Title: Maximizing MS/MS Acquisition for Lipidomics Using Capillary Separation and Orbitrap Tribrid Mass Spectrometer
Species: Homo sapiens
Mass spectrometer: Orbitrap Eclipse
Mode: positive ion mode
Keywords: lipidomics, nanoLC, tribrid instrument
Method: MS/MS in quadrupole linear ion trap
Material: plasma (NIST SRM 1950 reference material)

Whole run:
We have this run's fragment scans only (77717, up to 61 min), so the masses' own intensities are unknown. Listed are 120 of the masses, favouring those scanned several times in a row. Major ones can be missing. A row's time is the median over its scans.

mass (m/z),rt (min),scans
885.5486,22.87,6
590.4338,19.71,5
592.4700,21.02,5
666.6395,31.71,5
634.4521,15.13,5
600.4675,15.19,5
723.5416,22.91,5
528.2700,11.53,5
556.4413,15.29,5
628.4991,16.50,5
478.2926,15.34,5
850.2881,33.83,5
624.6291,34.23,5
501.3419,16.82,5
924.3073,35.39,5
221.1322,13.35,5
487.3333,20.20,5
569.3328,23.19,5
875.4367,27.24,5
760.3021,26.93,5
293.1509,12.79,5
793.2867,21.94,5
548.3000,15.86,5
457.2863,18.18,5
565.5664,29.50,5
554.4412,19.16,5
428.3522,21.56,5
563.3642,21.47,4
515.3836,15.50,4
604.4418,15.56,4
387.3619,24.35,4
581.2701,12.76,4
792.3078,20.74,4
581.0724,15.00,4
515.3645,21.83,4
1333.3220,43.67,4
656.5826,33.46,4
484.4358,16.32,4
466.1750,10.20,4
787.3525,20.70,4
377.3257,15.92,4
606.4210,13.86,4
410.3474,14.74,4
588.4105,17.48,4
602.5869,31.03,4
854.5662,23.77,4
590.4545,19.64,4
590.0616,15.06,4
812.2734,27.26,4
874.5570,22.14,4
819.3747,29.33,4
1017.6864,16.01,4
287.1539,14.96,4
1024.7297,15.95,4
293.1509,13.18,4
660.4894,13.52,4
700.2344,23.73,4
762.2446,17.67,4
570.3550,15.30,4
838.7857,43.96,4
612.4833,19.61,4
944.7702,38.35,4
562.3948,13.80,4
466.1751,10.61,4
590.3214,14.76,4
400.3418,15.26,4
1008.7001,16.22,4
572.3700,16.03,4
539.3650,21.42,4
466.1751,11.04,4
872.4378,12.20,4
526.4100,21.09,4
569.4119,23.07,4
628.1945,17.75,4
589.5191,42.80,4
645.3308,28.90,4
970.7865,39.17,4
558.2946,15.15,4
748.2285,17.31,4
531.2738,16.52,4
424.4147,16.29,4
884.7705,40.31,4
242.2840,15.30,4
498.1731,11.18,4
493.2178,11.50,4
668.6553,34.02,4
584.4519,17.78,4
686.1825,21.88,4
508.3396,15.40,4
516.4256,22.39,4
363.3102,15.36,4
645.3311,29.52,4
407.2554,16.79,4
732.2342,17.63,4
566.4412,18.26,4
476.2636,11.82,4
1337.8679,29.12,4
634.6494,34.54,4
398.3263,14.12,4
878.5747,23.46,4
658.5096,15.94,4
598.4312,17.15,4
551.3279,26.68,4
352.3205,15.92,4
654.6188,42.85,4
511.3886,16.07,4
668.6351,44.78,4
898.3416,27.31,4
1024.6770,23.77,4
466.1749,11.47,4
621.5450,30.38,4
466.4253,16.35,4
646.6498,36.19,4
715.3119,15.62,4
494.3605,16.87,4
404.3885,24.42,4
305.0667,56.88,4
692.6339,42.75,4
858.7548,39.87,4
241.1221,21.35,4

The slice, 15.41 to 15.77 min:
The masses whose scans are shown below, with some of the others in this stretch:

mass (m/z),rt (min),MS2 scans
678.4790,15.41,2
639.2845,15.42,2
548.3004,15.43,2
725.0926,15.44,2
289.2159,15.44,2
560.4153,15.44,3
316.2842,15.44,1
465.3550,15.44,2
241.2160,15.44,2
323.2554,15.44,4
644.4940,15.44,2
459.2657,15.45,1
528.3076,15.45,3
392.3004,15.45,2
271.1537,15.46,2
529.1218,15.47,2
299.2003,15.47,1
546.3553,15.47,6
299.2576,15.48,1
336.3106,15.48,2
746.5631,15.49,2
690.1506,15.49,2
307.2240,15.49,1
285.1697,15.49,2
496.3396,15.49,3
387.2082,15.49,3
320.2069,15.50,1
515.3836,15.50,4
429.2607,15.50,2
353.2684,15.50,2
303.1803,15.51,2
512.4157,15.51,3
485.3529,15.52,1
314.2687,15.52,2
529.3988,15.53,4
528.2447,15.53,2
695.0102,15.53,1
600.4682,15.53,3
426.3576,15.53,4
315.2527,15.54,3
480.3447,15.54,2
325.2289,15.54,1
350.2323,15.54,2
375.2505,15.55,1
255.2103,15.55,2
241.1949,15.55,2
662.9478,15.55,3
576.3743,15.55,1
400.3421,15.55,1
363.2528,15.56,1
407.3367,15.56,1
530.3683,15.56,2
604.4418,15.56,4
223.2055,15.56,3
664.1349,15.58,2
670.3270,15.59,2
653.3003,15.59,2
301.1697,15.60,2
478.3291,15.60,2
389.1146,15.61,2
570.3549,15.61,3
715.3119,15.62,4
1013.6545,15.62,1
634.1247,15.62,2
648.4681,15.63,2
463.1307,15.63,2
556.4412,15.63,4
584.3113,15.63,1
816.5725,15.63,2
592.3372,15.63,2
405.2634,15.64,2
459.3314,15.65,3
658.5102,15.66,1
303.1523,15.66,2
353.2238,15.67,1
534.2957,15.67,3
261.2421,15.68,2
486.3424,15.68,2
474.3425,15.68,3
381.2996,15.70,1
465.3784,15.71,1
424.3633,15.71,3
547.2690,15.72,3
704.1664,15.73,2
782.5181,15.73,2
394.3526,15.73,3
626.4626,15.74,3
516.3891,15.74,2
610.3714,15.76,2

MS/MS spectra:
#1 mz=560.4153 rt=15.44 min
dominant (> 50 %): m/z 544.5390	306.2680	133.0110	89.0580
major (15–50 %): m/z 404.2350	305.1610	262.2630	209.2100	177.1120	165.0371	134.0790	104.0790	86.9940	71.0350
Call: The ion is C30H58NO8+. This scan alone may not settle the call. Some main peaks are unassigned, so the spectrum may be mixed.

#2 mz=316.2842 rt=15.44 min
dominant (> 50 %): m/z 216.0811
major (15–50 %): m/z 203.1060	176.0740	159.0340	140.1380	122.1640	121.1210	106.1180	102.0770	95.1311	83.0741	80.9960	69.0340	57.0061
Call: Best ion formula, uncertain: C18H38NO3+. Some main peaks are unassigned, so the spectrum may be mixed.

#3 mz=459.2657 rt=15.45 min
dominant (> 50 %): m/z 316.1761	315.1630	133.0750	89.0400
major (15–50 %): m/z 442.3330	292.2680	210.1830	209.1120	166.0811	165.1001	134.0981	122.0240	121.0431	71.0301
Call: Not annotated.

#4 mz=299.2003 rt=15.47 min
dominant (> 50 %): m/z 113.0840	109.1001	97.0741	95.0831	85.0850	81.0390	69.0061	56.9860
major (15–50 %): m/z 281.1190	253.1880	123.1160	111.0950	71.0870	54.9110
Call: Unknown.

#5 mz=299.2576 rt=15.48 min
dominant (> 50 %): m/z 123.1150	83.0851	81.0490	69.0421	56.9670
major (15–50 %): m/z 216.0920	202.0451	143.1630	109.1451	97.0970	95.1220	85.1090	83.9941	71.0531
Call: Unassigned.

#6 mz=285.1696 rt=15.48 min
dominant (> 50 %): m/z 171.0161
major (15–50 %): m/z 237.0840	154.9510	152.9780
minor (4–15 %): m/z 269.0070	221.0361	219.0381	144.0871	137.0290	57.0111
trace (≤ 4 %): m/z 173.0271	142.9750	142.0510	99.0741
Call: Best ion formula, uncertain: C15H25O5+. This scan alone may not settle the call. Some main peaks are unassigned, so the spectrum may be mixed.

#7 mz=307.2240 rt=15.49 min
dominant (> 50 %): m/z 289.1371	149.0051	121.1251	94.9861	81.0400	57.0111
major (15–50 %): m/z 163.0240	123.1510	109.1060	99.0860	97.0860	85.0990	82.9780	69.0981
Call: No annotation.

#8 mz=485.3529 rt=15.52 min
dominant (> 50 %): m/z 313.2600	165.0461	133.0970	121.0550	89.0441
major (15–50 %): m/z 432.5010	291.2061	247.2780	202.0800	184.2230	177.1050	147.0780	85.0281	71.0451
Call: Not annotated.

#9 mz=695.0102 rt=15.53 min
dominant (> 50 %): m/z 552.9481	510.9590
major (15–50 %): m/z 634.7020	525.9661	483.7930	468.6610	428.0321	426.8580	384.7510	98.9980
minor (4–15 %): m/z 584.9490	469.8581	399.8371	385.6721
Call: Likely inorganic or metal-containing ion.

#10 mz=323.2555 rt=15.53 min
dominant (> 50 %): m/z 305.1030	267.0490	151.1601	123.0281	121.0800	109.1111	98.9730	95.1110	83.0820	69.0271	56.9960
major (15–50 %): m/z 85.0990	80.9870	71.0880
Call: Unknown.

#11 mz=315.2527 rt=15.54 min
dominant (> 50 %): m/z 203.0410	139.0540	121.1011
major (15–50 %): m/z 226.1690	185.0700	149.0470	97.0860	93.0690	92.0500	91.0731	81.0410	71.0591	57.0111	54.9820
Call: The ion is C18H35O4+. Some main peaks are unassigned, so the spectrum may be mixed.

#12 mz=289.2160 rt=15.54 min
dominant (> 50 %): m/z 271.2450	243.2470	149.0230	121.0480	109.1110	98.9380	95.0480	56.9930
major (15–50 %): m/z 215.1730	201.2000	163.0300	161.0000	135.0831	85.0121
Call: Best ion formula, uncertain: C19H29O2+. Some main peaks are unassigned, so the spectrum may be mixed.

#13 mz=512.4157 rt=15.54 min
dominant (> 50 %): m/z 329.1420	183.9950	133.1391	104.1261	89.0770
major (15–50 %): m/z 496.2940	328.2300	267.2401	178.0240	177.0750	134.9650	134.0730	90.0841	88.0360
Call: The ion is C26H58NO8+. This scan alone may not settle the call. Some main peaks are unassigned, so the spectrum may be mixed.

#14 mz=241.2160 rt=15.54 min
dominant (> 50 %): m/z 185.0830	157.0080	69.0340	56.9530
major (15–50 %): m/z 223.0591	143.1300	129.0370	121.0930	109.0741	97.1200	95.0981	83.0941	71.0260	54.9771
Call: Best ion formula, uncertain: C15H29O2+. Some main peaks are unassigned, so the spectrum may be mixed.

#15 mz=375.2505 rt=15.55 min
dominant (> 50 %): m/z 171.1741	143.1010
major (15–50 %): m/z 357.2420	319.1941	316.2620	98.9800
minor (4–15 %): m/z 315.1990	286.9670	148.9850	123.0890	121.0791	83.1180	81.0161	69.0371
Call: Best ion formula, uncertain: C21H36NaO4+. Another ion of the same compound would help confirm this.

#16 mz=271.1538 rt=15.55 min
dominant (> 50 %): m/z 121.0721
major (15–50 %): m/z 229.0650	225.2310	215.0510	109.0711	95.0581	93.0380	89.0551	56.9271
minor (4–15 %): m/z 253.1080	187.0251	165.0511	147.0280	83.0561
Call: Unknown.

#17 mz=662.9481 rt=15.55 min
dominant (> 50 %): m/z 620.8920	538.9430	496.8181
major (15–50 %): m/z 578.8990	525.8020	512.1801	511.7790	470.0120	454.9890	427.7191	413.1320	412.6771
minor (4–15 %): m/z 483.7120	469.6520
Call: Likely inorganic or metal-containing ion.

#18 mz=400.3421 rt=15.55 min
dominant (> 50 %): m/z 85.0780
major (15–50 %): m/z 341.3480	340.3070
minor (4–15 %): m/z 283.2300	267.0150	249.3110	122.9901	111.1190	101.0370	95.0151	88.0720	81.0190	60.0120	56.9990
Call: Best ion formula, uncertain: C23H46NO4+.

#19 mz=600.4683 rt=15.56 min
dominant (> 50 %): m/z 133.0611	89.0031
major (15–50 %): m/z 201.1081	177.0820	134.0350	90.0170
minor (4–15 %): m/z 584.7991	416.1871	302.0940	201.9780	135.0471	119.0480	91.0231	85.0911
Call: Best ion formula, uncertain: C30H66NO10+. This scan alone may not settle the call. Some main peaks are unassigned, so the spectrum may be mixed.

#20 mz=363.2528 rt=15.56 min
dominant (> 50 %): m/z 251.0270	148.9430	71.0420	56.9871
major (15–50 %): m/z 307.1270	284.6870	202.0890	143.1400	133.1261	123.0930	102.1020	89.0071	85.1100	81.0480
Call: Unknown.

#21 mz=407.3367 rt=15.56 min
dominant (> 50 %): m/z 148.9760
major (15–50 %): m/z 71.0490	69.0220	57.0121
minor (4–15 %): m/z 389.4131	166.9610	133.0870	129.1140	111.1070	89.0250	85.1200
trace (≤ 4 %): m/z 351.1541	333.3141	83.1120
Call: Best ion formula, uncertain: C22H47O6+. Another ion of the same compound would help confirm this. Some main peaks are unassigned, so the spectrum may be mixed.

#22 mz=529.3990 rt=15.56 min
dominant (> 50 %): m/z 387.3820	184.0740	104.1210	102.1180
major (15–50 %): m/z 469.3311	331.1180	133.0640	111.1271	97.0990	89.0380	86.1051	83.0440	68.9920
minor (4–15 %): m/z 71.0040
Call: No confident match or formula.

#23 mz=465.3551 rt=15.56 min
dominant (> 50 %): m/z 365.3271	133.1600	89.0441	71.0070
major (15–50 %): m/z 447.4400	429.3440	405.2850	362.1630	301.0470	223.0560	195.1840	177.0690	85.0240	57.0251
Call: Unassigned.

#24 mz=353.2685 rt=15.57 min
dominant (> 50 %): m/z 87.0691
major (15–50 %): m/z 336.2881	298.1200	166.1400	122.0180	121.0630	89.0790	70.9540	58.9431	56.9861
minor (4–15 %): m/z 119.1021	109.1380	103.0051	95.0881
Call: The ion is C21H37O4+. This scan alone may not settle the call. Some main peaks are unassigned, so the spectrum may be mixed.

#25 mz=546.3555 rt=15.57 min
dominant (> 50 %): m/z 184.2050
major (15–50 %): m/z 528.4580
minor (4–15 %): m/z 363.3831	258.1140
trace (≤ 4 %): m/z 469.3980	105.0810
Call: A weak lead: LPC 20:3, C28H52NO7P, [M+H]+. This scan alone may not settle the call.
Peak formulas, by exact mass:
184.2050: C12H26N+

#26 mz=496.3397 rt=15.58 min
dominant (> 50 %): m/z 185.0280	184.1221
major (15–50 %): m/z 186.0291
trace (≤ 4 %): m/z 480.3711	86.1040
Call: The ion is C24H51NO7P+. This scan alone may not settle the call. Some main peaks are unassigned, so the spectrum may be mixed.

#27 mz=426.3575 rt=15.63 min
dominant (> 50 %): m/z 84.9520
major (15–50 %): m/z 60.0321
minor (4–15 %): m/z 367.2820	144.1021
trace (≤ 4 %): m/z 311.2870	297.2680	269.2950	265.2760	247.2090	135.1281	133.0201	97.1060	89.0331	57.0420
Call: The ion is C25H48NO4+. This scan alone may not settle the call.

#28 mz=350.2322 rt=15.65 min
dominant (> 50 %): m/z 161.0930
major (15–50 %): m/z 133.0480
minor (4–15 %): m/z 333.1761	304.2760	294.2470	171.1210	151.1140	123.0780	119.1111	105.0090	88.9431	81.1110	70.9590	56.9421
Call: Best ion formula, uncertain: C20H32NO4+. Some main peaks are unassigned, so the spectrum may be mixed.

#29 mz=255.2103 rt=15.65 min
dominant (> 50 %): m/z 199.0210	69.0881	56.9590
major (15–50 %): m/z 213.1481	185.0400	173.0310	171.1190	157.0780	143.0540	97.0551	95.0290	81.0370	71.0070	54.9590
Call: Unassigned.

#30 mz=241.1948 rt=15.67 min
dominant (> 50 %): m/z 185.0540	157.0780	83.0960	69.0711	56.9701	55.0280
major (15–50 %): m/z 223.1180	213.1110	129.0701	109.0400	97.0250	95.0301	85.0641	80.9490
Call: No confident match or formula.

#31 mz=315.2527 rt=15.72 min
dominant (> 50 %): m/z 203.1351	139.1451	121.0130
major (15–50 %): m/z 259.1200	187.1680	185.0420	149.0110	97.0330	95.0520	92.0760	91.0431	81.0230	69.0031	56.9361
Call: Best ion formula, uncertain: C18H35O4+. Some main peaks are unassigned, so the spectrum may be mixed.

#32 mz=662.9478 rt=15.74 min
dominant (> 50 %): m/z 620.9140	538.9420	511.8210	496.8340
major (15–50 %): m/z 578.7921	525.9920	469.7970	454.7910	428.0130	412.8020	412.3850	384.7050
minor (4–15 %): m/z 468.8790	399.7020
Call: Likely inorganic or metal-containing ion.

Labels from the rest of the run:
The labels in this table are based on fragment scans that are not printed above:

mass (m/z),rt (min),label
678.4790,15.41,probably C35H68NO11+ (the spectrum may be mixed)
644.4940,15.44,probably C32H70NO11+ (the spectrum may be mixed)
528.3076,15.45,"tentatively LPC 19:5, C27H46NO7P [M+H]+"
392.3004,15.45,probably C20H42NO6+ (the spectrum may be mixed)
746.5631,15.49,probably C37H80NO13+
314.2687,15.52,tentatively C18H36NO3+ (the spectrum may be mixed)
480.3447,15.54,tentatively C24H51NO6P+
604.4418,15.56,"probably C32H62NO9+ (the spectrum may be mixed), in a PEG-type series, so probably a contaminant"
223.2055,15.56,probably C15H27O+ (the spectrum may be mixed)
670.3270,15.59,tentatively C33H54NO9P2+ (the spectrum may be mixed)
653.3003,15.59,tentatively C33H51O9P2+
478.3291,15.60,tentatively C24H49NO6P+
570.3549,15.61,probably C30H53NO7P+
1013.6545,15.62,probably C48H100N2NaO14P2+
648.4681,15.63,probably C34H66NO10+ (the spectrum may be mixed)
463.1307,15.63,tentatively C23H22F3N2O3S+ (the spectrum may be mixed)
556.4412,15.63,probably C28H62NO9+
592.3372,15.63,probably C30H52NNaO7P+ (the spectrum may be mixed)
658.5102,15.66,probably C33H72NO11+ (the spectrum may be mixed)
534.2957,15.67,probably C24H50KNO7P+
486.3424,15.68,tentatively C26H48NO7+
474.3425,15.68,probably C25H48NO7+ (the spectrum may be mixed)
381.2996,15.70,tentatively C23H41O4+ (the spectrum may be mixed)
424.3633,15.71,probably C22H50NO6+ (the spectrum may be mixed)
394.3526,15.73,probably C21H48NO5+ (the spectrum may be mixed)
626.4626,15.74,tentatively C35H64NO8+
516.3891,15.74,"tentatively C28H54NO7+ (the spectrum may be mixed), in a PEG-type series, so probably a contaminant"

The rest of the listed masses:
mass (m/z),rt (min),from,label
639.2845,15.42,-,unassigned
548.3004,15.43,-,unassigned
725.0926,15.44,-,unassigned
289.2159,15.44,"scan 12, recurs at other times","tentatively C19H29O2+ (the spectrum may be mixed) (perhaps background, or a peak's tail)"
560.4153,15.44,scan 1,"probably C30H58NO8+ (the spectrum may be mixed), in a PEG-type series, so probably a contaminant"
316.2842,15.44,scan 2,tentatively C18H38NO3+ (the spectrum may be mixed)
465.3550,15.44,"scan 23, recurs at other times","unassigned (perhaps background, or a peak's tail)"
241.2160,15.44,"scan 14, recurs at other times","tentatively C15H29O2+ (the spectrum may be mixed) (perhaps background, or a peak's tail)"
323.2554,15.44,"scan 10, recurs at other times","unassigned (perhaps background, or a peak's tail)"
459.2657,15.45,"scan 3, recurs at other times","unassigned (perhaps background, or a peak's tail)"
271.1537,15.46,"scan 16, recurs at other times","unassigned (perhaps background, or a peak's tail)"
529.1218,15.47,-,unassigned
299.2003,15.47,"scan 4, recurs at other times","unassigned (perhaps background, or a peak's tail)"
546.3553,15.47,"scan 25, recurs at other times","tentatively LPC 20:3, C28H52NO7P [M+H]+ (perhaps background, or a peak's tail)"
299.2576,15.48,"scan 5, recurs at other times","unassigned (perhaps background, or a peak's tail)"
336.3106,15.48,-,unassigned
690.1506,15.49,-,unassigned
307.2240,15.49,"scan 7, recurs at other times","unassigned (perhaps background, or a peak's tail)"
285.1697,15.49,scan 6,tentatively C15H25O5+ (the spectrum may be mixed)
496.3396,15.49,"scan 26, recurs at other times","probably C24H51NO7P+ (the spectrum may be mixed) (perhaps background, or a peak's tail)"
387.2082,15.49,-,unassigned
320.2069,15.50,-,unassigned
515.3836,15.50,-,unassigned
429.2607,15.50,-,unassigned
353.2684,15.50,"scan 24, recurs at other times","probably C21H37O4+ (the spectrum may be mixed) (perhaps background, or a peak's tail)"
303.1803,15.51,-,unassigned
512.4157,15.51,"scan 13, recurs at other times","probably C26H58NO8+ (the spectrum may be mixed) (perhaps background, or a peak's tail)"
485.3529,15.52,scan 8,unassigned
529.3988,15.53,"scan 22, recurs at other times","unassigned (perhaps background, or a peak's tail)"
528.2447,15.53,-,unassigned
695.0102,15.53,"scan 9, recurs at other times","probably an inorganic or metal-containing ion (perhaps background, or a peak's tail)"
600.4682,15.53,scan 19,tentatively C30H66NO10+ (the spectrum may be mixed)
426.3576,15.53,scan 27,probably C25H48NO4+
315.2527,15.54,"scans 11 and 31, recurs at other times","probably C18H35O4+ (the spectrum may be mixed) (perhaps background, or a peak's tail)"
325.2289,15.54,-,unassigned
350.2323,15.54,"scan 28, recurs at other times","tentatively C20H32NO4+ (the spectrum may be mixed) (perhaps background, or a peak's tail)"
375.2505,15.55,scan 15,tentatively C21H36NaO4+
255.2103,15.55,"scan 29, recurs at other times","unassigned (perhaps background, or a peak's tail)"
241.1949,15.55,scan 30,unassigned
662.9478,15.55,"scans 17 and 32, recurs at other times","probably an inorganic or metal-containing ion (perhaps background, or a peak's tail)"
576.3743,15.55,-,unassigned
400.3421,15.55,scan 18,tentatively C23H46NO4+
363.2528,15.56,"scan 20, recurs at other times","unassigned (perhaps background, or a peak's tail)"
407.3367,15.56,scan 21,tentatively C22H47O6+ (the spectrum may be mixed)
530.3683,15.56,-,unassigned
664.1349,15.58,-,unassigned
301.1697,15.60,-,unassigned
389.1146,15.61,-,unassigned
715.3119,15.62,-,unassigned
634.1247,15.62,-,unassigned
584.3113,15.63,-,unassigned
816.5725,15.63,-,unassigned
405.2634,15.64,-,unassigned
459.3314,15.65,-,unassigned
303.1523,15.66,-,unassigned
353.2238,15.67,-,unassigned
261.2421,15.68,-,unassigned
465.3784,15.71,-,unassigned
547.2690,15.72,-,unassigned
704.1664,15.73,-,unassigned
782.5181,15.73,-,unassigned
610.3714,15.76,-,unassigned